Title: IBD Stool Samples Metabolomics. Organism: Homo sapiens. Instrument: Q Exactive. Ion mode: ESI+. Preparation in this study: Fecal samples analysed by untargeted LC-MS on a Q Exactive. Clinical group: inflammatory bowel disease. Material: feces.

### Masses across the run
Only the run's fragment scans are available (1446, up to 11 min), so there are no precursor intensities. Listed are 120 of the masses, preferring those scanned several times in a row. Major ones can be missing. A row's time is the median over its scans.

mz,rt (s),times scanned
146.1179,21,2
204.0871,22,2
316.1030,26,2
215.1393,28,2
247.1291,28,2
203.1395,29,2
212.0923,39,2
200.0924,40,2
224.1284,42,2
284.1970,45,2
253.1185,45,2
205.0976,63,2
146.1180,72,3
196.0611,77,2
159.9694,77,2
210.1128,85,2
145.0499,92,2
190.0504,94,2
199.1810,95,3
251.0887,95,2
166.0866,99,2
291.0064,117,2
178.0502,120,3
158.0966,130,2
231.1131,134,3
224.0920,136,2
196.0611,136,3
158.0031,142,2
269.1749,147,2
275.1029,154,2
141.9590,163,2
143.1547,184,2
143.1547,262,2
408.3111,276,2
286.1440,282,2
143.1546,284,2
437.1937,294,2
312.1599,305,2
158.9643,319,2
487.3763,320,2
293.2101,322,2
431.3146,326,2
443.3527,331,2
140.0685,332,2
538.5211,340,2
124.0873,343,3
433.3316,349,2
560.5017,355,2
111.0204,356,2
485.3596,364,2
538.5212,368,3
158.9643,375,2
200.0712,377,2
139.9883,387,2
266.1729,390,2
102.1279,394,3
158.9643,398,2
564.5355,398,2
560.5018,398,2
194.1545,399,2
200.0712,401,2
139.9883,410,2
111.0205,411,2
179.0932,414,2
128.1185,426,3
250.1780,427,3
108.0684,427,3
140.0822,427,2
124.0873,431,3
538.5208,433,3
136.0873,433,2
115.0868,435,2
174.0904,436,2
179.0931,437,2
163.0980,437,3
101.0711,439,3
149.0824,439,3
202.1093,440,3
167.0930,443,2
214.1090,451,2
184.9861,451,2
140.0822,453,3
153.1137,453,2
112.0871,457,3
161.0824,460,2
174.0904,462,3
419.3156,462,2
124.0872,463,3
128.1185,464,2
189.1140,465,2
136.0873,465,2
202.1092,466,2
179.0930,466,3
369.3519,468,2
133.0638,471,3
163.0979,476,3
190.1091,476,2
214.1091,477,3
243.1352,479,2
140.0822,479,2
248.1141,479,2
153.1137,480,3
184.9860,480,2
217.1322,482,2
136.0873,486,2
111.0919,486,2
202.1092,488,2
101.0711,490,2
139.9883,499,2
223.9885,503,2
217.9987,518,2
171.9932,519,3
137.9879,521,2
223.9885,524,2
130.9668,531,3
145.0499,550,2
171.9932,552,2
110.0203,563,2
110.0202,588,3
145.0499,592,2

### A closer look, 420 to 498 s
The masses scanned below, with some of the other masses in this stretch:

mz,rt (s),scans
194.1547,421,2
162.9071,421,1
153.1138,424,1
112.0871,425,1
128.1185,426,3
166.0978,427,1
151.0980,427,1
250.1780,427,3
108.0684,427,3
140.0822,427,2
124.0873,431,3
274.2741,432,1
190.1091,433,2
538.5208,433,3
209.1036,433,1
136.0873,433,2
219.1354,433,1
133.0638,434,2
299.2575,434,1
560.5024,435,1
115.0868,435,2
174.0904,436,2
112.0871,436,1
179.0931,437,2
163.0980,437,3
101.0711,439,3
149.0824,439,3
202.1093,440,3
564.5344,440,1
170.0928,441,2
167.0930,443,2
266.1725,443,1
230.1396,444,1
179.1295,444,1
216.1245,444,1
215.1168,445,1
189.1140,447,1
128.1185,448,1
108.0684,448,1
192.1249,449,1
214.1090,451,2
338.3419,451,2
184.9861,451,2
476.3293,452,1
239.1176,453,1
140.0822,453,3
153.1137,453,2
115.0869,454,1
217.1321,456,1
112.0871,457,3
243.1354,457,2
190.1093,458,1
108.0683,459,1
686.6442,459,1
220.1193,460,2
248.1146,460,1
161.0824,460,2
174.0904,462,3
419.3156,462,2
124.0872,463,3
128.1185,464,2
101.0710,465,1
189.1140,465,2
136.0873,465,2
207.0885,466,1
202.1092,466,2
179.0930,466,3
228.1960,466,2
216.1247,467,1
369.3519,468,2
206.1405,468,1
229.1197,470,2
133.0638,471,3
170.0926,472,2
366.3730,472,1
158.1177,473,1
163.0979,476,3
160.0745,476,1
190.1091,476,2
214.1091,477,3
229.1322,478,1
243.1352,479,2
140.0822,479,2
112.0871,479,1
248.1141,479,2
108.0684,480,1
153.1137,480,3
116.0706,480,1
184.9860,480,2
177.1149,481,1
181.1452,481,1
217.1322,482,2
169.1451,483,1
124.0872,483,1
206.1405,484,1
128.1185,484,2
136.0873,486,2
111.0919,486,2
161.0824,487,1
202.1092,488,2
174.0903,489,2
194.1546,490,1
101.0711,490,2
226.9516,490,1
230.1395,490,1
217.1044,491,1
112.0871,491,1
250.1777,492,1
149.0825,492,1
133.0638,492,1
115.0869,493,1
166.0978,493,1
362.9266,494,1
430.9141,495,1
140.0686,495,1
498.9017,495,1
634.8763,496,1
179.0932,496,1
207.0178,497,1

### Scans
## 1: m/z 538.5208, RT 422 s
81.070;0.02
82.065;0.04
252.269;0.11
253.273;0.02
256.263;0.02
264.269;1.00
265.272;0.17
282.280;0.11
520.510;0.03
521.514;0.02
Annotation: Level 3: Cer 18:1;O2/16:0 | C34H67NO3 | [M+H]+.
Fragment ions: m/z 82.065 C5H8N+ | m/z 252.269 C17H34N+ | m/z 264.269 C18H34N+ | m/z 282.280 C18H36NO+

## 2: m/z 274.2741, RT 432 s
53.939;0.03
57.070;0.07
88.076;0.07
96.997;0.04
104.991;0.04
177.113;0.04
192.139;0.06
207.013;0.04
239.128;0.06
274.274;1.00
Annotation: Composition C16H36NO2+; not identified further.

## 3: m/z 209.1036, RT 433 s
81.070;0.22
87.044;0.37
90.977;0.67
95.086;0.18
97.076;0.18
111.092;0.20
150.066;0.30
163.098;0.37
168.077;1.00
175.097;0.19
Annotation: Best ion formula, uncertain: C9H13N4O2+.
Fragment ions: m/z 81.070 C6H9+ | m/z 87.044 C4H7O2+ | m/z 95.086 C7H11+ | m/z 97.076 C5H9N2+ | m/z 111.092 C6H11N2+ | m/z 150.066 C7H8N3O+ | m/z 163.098 C8H11N4+ | m/z 168.077 C7H10N3O2+

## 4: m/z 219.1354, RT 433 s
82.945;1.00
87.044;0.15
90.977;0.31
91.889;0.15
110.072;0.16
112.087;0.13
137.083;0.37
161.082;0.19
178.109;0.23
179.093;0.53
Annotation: Composition C10H15N6+; not identified further. Another ion of the same compound would help confirm this. Some main peaks are unassigned, so the spectrum may be mixed.

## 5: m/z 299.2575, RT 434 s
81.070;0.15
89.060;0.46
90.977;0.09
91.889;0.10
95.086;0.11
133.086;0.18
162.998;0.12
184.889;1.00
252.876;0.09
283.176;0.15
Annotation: Best ion formula, uncertain: C18H35O3+. A better scan would help confirm this. Some main peaks are unassigned, so the spectrum may be mixed.

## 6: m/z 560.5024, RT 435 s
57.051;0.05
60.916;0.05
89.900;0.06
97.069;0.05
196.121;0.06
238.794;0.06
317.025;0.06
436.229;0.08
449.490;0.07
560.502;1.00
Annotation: This mass peaks at the same time as that of scan 1, and the two masses fit one molecule, C34H67NO3, as [M+H]+ there and [M+Na]+ here. That would make the ion C34H67NNaO3+.

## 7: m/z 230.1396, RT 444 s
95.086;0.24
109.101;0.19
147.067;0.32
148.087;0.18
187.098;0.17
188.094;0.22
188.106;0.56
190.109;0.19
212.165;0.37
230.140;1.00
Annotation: Best ion formula, uncertain: C12H16N5+. Another ion of the same compound would help confirm this.
Fragment ions: m/z 95.086 C7H11+ | m/z 109.101 C8H13+ | m/z 147.067 C7H7N4+ | m/z 148.087 C8H10N3+ | m/z 187.098 C10H11N4+ | m/z 188.094 C9H10N5+ | m/z 188.106 C10H12N4+• | m/z 190.109 C9H12N5+ | m/z 230.140 precursor

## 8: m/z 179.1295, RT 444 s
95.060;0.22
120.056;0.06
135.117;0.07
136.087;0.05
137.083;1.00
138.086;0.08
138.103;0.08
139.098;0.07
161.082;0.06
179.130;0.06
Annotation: Likely formula C9H14N4 ([M+H]+, ion C9H15N4+).
Fragment ions: m/z 95.060 C5H7N2+ | m/z 120.056 C6H6N3+ | m/z 136.087 C7H10N3+ | m/z 137.083 C6H9N4+ | m/z 138.103 C7H12N3+ | m/z 139.098 C6H11N4+ | m/z 179.130 precursor

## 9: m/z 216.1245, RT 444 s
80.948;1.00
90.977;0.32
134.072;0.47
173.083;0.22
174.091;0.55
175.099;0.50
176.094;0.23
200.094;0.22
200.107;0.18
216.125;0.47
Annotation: Best ion formula, uncertain: C11H14N5+. This spectrum alone may not be enough to confirm it.
Fragment ions: m/z 134.072 C7H8N3+ | m/z 173.083 C9H9N4+ | m/z 174.091 C9H10N4+• | m/z 175.099 C9H11N4+ | m/z 176.094 C8H10N5+ | m/z 200.094 C10H10N5+ | m/z 200.107 C11H12N4+• | m/z 216.125 precursor

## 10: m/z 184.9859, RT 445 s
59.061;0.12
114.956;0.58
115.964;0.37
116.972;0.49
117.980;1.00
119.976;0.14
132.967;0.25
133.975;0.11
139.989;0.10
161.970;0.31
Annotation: Likely inorganic or metal-containing ion. A better scan would help confirm this.

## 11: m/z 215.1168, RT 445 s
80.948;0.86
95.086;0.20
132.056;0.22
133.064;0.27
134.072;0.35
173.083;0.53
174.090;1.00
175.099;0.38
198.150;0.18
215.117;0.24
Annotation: Low-mass fragments fit 173.083 C9H9N4+, 95.086 C7H11+.

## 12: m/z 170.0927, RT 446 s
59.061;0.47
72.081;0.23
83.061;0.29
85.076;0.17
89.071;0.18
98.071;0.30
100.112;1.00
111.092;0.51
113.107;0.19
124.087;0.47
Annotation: Likely formula C7H11N3O2 ([M+H]+, ion C7H12N3O2+).
Possible structures (probability): 1-Methyl-L-histidine, Cn1cnc(CC(N)C(=O)O)c1 as [M+H]+: 0.06 | 3-methylhistidine, C[n+]1c[nH]cc1CC(N)C(=O)O as [M+H]+: 0.06 | 2-(1H-imidazol-5-ylmethylamino)propanoic acid, CC(NCc1cnc[nH]1)C(=O)O as [M+H]+: 0.04 | not listed: 0.84
Fragment ions: m/z 59.061 C2H7N2+ | m/z 72.081 C4H10N+ | m/z 83.061 C4H7N2+ | m/z 85.076 C4H9N2+ | m/z 89.071 C3H9N2O+ | m/z 98.071 C4H8N3+ | m/z 111.092 C6H11N2+ | m/z 124.087 C6H10N3+

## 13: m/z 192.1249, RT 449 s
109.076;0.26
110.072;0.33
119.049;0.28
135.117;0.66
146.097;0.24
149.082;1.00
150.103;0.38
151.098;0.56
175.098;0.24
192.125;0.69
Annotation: Best ion formula, uncertain: C9H14N5+.
Fragment ions: m/z 109.076 C6H9N2+ | m/z 110.072 C5H8N3+ | m/z 149.082 C7H9N4+ | m/z 150.103 C8H12N3+ | m/z 151.098 C7H11N4+ | m/z 175.098 C9H11N4+ | m/z 192.125 precursor

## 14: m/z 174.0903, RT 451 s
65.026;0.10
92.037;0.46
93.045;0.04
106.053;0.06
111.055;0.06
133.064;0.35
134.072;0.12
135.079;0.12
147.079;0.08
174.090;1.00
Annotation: Precursor loses HCN to 147.079. Low-mass fragments fit 134.072 C7H8N3+.

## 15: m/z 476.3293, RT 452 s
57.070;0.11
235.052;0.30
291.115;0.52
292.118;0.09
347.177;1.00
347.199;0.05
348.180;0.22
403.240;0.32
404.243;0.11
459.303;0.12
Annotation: [M+NH4]+ of C28H43O3P; best candidate, uncertain: bis(2,4-ditert-butylphenyl) hydrogen phosphite, CC(C)(C)c1ccc(OP(O)Oc2ccc(C(C)(C)C)cc2C(C)(C)C)c(C(C)(C)C)c1.
Possible structures for C28H43O3P [M+NH4]+ (probability): bis(2,4-ditert-butylphenyl) hydrogen phosphite, CC(C)(C)c1ccc(OP(O)Oc2ccc(C(C)(C)C)cc2C(C)(C)C)c(C(C)(C)C)c1: 0.59 | not listed: 0.41
Fragment ions: m/z 57.070 C4H9+ | m/z 235.052 C12H12O3P+ | m/z 291.115 C16H20O3P+ | m/z 347.177 C20H28O3P+ | m/z 403.240 C24H36O3P+ | m/z 459.303 C28H44O3P+

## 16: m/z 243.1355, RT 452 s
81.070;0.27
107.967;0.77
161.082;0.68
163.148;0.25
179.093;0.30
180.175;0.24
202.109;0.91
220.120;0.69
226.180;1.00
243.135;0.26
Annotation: Composition C12H15N6+; not identified further. Another ion of the same compound would help confirm this. Some main peaks are unassigned, so the spectrum may be mixed.

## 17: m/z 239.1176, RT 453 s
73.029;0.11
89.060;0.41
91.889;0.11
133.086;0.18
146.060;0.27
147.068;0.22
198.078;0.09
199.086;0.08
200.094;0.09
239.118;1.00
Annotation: Best ion formula, uncertain: C15H15N2O+. A better scan would help confirm this.

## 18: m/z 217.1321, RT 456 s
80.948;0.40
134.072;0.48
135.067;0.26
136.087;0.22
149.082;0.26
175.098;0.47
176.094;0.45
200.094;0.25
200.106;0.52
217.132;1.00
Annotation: Precursor loses NH3 to 200.106. Low-mass fragments fit 149.082 C7H9N4+.

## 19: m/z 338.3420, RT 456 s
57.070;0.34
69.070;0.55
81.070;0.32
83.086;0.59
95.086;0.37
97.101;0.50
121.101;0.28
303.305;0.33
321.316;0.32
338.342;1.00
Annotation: Likely formula C22H43NO ([M+H]+, ion C22H44NO+). Class: Fatty Acyls.
Fragment ions: m/z 57.070 C4H9+ | m/z 69.070 C5H9+ | m/z 81.070 C6H9+ | m/z 83.086 C6H11+ | m/z 95.086 C7H11+ | m/z 97.101 C7H13+ | m/z 121.101 C9H13+ | m/z 303.305 C22H39+ | m/z 321.316 C22H41O+ | m/z 338.342 precursor

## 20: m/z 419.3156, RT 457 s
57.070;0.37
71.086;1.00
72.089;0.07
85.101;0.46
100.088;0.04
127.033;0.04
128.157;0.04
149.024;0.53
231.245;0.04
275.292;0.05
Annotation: Formula candidates: C26H43O4+, score 0.85. The first would be C26H42O4 as [M+H]+. Assuming C26H43O4+: fragments: 149.024 C8H5O3+, 85.101 C6H13+, 71.086 C5H11+, 57.070 C4H9+. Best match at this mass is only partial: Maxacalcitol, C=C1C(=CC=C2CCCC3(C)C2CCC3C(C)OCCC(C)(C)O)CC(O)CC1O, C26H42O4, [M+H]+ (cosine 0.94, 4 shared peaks).

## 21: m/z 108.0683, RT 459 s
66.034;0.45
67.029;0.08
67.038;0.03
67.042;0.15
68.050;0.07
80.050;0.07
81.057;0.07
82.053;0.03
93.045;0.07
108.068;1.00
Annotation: Precursor loses HCN to 81.057. Low-mass fragments fit 93.045 C5H5N2+, 80.050 C5H6N+, 68.050 C4H6N+, 67.029 C3H3N2+, 66.034 C4H4N+.

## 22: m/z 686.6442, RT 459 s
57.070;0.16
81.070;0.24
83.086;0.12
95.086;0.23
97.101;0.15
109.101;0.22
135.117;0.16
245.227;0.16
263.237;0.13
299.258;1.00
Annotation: Likely formula C45H80O3 ([M+NH4]+, ion C45H84NO3+).
Fragment ions: m/z 57.070 C4H9+ | m/z 81.070 C6H9+ | m/z 83.086 C6H11+ | m/z 95.086 C7H11+ | m/z 97.101 C7H13+ | m/z 109.101 C8H13+ | m/z 135.117 C10H15+ | m/z 245.227 C18H29+ | m/z 263.237 C18H31O+ | m/z 299.258 C18H35O3+

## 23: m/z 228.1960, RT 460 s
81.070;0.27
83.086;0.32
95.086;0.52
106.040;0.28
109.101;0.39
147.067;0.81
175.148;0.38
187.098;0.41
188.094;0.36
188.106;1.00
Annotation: Likely formula C13H25NO2 ([M+H]+, ion C13H26NO2+).

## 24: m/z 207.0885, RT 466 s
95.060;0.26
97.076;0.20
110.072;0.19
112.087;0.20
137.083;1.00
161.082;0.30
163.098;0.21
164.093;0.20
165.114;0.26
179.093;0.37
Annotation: Best ion formula, uncertain: C9H11N4O2+.
Fragment ions: m/z 95.060 C5H7N2+ | m/z 97.076 C5H9N2+ | m/z 110.072 C5H8N3+ | m/z 137.083 C6H9N4+ | m/z 161.082 C8H9N4+ | m/z 163.098 C8H11N4+ | m/z 179.093 C8H11N4O+

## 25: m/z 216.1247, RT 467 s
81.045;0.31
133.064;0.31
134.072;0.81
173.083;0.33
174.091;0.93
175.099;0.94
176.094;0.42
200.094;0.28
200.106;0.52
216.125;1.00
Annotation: Composition C11H14N5+; not identified further. A better scan would help confirm this.
Fragment ions: m/z 81.045 C4H5N2+ | m/z 133.064 C7H7N3+• | m/z 134.072 C7H8N3+ | m/z 173.083 C9H9N4+ | m/z 174.091 C9H10N4+• | m/z 175.099 C9H11N4+ | m/z 176.094 C8H10N5+ | m/z 200.094 C10H10N5+ | m/z 200.106 C11H12N4+• | m/z 216.125 precursor

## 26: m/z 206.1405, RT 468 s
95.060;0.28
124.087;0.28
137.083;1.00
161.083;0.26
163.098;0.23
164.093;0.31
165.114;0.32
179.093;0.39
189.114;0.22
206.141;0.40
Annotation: Best ion formula, uncertain: C10H16N5+.
Fragment ions: m/z 95.060 C5H7N2+ | m/z 124.087 C6H10N3+ | m/z 137.083 C6H9N4+ | m/z 161.083 C8H9N4+ | m/z 163.098 C8H11N4+ | m/z 164.093 C7H10N5+ | m/z 165.114 C8H13N4+ | m/z 189.114 C10H13N4+ | m/z 206.141 precursor

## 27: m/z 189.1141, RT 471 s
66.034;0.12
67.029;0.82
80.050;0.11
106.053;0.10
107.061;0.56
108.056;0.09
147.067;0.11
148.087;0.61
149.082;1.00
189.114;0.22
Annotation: Best ion formula, uncertain: C10H13N4+.
Fragment ions: m/z 66.034 C4H4N+ | m/z 67.029 C3H3N2+ | m/z 80.050 C5H6N+ | m/z 106.053 C6H6N2+• | m/z 107.061 C6H7N2+ | m/z 108.056 C5H6N3+ | m/z 147.067 C7H7N4+ | m/z 148.087 C8H10N3+ | m/z 149.082 C7H9N4+ | m/z 189.114 precursor

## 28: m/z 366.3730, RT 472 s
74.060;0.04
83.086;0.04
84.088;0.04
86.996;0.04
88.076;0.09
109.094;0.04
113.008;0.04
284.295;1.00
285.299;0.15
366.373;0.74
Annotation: Likely N-cyclohexyloctadecanamide, CCCCCCCCCCCCCCCCCC(=O)NC1CCCCC1 or a close isomer (C24H47NO, [M+H]+). Class: Fatty Acyls.
Fragment ions: m/z 88.076 C4H10NO+ | m/z 284.295 C18H38NO+ | m/z 366.373 precursor

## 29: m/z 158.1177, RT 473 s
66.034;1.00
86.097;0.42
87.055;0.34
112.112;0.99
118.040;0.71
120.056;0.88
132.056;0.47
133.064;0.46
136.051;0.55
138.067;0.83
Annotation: Likely formula C8H15NO2 ([M+H]+, ion C8H16NO2+). Some main peaks are unassigned, so the spectrum may be mixed.

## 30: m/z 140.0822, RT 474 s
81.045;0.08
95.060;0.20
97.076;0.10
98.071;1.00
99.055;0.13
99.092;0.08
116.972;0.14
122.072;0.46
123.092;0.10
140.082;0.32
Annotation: Likely formula C6H9N3O ([M+H]+, ion C6H10N3O+).
Fragment ions: m/z 81.045 C4H5N2+ | m/z 95.060 C5H7N2+ | m/z 97.076 C5H9N2+ | m/z 98.071 C4H8N3+ | m/z 99.055 C4H7N2O+ | m/z 122.072 C6H8N3+ | m/z 140.082 precursor

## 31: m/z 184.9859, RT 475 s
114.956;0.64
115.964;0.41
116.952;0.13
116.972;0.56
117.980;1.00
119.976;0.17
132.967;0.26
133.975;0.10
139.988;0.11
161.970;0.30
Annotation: Likely inorganic or metal-containing ion. A better scan would help confirm this.

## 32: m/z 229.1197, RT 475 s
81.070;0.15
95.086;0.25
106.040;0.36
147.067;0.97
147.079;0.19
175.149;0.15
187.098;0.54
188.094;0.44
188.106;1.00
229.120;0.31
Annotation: Best ion formula, uncertain: C11H13N6+. This spectrum alone may not be enough to confirm it.
Fragment ions: m/z 81.070 C6H9+ | m/z 95.086 C7H11+ | m/z 106.040 C5H4N3+ | m/z 147.067 C7H7N4+ | m/z 147.079 C8H9N3+• | m/z 187.098 C10H11N4+ | m/z 188.094 C9H10N5+ | m/z 188.106 C10H12N4+• | m/z 229.120 precursor

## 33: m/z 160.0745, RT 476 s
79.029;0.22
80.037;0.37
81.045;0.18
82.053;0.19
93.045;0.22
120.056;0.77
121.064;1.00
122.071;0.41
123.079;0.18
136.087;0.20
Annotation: Low-mass fragments fit 120.056 C6H6N3+, 93.045 C5H5N2+.

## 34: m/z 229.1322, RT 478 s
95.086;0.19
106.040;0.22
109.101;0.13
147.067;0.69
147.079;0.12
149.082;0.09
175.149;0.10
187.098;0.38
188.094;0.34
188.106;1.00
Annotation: Low-mass fragments fit 109.101 C8H13+, 95.086 C7H11+.

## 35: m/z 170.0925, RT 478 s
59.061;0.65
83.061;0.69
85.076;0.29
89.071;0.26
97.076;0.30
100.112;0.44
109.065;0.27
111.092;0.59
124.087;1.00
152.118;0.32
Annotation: Likely formula C7H11N3O2 ([M+H]+, ion C7H12N3O2+).
Possible structures (probability): 1-Methyl-L-histidine, Cn1cnc(CC(N)C(=O)O)c1 as [M+H]+: 0.06 | 3-methylhistidine, C[n+]1c[nH]cc1CC(N)C(=O)O as [M+H]+: 0.06 | 2-(1H-imidazol-5-ylmethylamino)propanoic acid, CC(NCc1cnc[nH]1)C(=O)O as [M+H]+: 0.04 | not listed: 0.84
Fragment ions: m/z 59.061 C2H7N2+ | m/z 83.061 C4H7N2+ | m/z 85.076 C4H9N2+ | m/z 89.071 C3H9N2O+ | m/z 97.076 C5H9N2+ | m/z 111.092 C6H11N2+ | m/z 124.087 C6H10N3+

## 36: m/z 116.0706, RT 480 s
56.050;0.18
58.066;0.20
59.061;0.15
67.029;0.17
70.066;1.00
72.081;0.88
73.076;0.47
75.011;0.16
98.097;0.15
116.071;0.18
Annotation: [M+H]+ of C5H9NO2; best candidate, uncertain: Proline, O=C(O)C1CCCN1.
Possible structures for C5H9NO2 [M+H]+ (probability): Proline, O=C(O)C1CCCN1: 0.70 | 2-(prop-1-enylamino)acetic acid, CC=CNCC(=O)O: 0.05 | not listed: 0.25
Fragment ions: m/z 56.050 C3H6N+ | m/z 58.066 C3H8N+ | m/z 70.066 C4H8N+ | m/z 72.081 C4H10N+ | m/z 116.071 precursor

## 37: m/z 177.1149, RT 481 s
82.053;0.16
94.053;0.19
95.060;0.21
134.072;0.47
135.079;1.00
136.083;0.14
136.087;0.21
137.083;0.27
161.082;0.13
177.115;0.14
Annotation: Low-mass fragments fit 161.082 C8H9N4+, 137.083 C6H9N4+, 136.087 C7H10N3+, 134.072 C7H8N3+, 95.060 C5H7N2+.

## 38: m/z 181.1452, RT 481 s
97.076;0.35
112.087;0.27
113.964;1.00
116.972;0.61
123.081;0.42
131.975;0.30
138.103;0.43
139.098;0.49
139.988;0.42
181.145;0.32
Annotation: Composition C9H17N4+; not identified further. Another ion of the same compound would help confirm this.
Fragment ions: m/z 97.076 C5H9N2+ | m/z 112.087 C5H10N3+ | m/z 138.103 C7H12N3+ | m/z 139.098 C6H11N4+ | m/z 181.145 precursor

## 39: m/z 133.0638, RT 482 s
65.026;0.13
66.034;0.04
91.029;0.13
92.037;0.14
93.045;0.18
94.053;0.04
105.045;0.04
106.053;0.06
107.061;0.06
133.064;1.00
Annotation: Precursor loses HCN to 106.053. Low-mass fragments fit 105.045 C6H5N2+, 93.045 C5H5N2+, 91.029 C5H3N2+, 66.034 C4H4N+.

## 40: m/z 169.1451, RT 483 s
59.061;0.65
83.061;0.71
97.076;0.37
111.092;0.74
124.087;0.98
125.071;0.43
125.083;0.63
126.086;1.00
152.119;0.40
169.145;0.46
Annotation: Likely formula C8H16N4 ([M+H]+, ion C8H17N4+).
Fragment ions: m/z 59.061 C2H7N2+ | m/z 83.061 C4H7N2+ | m/z 97.076 C5H9N2+ | m/z 111.092 C6H11N2+ | m/z 124.087 C6H10N3+ | m/z 125.083 C5H9N4+ | m/z 152.119 C8H14N3+ | m/z 169.145 precursor

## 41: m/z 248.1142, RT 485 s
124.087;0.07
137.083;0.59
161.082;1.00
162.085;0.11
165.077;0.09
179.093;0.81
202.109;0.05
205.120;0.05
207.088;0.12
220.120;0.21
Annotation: Best ion formula, uncertain: C11H14N5O2+.
Fragment ions: m/z 124.087 C6H10N3+ | m/z 137.083 C6H9N4+ | m/z 161.082 C8H9N4+ | m/z 165.077 C7H9N4O+ | m/z 179.093 C8H11N4O+ | m/z 202.109 C10H12N5+ | m/z 207.088 C9H11N4O2+ | m/z 220.120 C10H14N5O+

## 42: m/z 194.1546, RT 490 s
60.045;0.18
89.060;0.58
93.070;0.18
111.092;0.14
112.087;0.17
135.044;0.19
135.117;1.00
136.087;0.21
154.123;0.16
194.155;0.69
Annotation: Likely formula C12H19NO ([M+H]+, ion C12H20NO+). A better scan would help confirm this.
Fragment ions: m/z 60.045 C2H6NO+ | m/z 93.070 C7H9+ | m/z 135.117 C10H15+ | m/z 154.123 C9H16NO+ | m/z 194.155 precursor

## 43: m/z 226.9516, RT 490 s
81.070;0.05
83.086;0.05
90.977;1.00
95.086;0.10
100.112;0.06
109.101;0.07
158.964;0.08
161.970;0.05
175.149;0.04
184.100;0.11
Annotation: Likely salt cluster ion.

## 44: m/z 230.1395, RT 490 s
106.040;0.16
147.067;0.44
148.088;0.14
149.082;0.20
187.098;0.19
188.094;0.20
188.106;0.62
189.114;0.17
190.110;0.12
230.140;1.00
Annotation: Likely formula C12H15N5 ([M+H]+, ion C12H16N5+). A better scan would help confirm this.
Fragment ions: m/z 106.040 C5H4N3+ | m/z 147.067 C7H7N4+ | m/z 148.088 C8H10N3+ | m/z 149.082 C7H9N4+ | m/z 187.098 C10H11N4+ | m/z 188.094 C9H10N5+ | m/z 188.106 C10H12N4+• | m/z 189.114 C10H13N4+ | m/z 230.140 precursor

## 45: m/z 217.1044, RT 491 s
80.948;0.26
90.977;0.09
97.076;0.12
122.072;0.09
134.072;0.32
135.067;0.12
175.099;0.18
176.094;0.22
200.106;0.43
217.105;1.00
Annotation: Low-mass fragments fit 135.067 C6H7N4+, 134.072 C7H8N3+, 122.072 C6H8N3+, 97.076 C5H9N2+.

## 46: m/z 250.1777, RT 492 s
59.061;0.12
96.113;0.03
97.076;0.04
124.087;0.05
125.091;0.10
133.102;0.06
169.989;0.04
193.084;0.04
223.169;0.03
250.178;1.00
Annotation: Composition C13H25NNaO2+; not identified further. Another ion of the same compound would help confirm this.

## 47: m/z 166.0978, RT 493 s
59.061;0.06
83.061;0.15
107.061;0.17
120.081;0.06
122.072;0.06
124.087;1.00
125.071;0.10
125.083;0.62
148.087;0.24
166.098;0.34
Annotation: Likely formula C8H11N3O ([M+H]+, ion C8H12N3O+).
Possible structures for C8H11N3O [M+H]+ (probability): N-(2,5-dimethylpyrimidin-4-yl)acetamide, CC(=O)Nc1nc(C)ncc1C (in silico): 0.09 | CC(=O)Nc1cnc(C)nc1C (in silico): 0.04 | CC(=O)Nc1nc(C)cnc1C (in silico): 0.04 | not listed: 0.83
Fragment ions: m/z 59.061 C2H7N2+ | m/z 83.061 C4H7N2+ | m/z 107.061 C6H7N2+ | m/z 122.072 C6H8N3+ | m/z 124.087 C6H10N3+ | m/z 125.071 C6H9N2O+ | m/z 148.087 C8H10N3+ | m/z 166.098 precursor

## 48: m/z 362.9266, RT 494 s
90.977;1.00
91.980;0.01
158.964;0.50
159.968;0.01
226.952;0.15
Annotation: Likely salt cluster ion.

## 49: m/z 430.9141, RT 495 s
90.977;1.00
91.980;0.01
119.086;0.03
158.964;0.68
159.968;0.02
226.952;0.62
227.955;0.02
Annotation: Likely salt cluster ion.

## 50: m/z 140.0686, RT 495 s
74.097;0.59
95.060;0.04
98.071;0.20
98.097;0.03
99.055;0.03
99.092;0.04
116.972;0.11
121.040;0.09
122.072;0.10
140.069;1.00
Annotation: Low-mass fragments fit 99.055 C4H7N2O+, 98.071 C4H8N3+, 95.060 C5H7N2+.

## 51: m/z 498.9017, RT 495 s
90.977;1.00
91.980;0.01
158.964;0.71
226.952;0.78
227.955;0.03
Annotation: Likely salt cluster ion.

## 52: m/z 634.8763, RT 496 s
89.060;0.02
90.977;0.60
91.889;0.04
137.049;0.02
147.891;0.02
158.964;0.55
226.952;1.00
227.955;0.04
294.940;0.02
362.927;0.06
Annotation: Likely salt cluster ion.

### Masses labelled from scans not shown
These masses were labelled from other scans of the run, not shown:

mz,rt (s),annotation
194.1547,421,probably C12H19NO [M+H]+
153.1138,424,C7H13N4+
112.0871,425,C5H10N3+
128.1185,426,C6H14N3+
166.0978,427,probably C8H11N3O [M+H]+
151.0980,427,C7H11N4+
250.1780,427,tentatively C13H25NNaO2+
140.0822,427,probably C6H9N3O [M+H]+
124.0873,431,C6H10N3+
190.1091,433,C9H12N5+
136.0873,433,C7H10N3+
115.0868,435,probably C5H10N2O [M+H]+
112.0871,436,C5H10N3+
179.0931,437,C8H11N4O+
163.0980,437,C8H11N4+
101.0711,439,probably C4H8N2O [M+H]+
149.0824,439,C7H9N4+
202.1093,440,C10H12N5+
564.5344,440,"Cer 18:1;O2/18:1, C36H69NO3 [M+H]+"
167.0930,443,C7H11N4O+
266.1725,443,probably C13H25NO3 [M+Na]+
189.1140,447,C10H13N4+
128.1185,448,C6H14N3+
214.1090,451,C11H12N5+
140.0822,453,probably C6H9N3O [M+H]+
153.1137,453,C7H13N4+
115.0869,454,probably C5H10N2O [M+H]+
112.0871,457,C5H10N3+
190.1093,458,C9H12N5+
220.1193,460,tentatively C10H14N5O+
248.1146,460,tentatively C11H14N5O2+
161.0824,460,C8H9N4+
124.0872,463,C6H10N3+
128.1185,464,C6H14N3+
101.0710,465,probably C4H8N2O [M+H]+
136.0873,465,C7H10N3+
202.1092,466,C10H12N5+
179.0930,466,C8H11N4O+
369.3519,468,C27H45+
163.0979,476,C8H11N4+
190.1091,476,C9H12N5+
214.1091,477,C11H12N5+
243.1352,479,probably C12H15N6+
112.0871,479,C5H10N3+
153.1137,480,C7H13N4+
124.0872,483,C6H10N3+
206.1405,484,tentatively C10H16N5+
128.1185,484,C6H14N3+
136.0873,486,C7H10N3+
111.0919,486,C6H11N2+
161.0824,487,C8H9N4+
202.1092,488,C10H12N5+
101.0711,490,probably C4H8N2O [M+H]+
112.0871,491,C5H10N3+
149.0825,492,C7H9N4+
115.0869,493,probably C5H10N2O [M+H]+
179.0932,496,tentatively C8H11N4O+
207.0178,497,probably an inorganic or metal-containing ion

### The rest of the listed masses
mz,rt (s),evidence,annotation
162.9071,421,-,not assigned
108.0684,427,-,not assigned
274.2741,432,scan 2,probably C16H36NO2+
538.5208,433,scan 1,"Cer 18:1;O2/16:0, C34H67NO3 [M+H]+"
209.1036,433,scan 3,tentatively C9H13N4O2+
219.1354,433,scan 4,probably C10H15N6+ (the spectrum may be mixed)
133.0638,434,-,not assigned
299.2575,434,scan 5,tentatively C18H35O3+ (the spectrum may be mixed)
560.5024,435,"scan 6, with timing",probably [M+Na]+ of the molecule that gives 538.5208 (Cer 18:1;O2/16:0)
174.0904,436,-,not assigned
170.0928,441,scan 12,probably C7H11N3O2 [M+H]+
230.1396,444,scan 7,tentatively C12H16N5+
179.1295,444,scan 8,probably C9H14N4 [M+H]+
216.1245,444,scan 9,tentatively C11H14N5+
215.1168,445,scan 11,not assigned
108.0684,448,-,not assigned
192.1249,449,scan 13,tentatively C9H14N5+
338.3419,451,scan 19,probably C22H43NO [M+H]+
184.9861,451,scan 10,probably an inorganic or metal-containing ion
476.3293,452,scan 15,"tentatively bis(2,4-ditert-butylphenyl) hydrogen phosphite, C28H43O3P [M+NH4]+, usually a lab contaminant"
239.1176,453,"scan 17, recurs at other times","tentatively C15H15N2O+ (perhaps background, or a peak's tail)"
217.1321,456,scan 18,not assigned
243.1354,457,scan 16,probably C12H15N6+ (the spectrum may be mixed)
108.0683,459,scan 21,not assigned
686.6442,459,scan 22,probably C45H80O3 [M+NH4]+
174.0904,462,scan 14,not assigned
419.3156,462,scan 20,not assigned
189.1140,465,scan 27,tentatively C10H13N4+
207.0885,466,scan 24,tentatively C9H11N4O2+
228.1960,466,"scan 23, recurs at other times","probably C13H25NO2 [M+H]+ (perhaps background, or a peak's tail)"
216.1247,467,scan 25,probably C11H14N5+
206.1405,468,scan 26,tentatively C10H16N5+
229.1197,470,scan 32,tentatively C11H13N6+
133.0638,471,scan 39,not assigned
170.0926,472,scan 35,probably C7H11N3O2 [M+H]+
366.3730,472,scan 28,"likely N-cyclohexyloctadecanamide or an isomer, C24H47NO [M+H]+, usually a lab contaminant"
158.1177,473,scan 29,probably C8H15NO2 [M+H]+ (the spectrum may be mixed)
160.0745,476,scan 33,not assigned
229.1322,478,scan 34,not assigned
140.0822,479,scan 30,probably C6H9N3O [M+H]+
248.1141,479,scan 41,tentatively C11H14N5O2+
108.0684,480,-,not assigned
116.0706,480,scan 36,"tentatively Proline, C5H9NO2 [M+H]+"
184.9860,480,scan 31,probably an inorganic or metal-containing ion
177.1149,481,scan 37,not assigned
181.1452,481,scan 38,probably C9H17N4+
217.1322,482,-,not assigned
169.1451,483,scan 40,probably C8H16N4 [M+H]+
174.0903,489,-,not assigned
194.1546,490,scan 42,probably C12H19NO [M+H]+
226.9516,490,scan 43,probably a salt cluster ion
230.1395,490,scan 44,probably C12H15N5 [M+H]+
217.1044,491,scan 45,not assigned
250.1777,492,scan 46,probably C13H25NNaO2+
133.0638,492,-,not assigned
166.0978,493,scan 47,probably C8H11N3O [M+H]+
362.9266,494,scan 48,probably a salt cluster ion
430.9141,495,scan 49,probably a salt cluster ion
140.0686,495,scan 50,not assigned
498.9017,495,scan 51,probably a salt cluster ion
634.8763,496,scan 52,probably a salt cluster ion

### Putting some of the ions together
- At 433 s, 2 masses probably come from one molecule, Cer 18:1;O2/16:0 (C34H67NO3): 538.5208 [M+H]+ and 560.5024 [M+Na]+.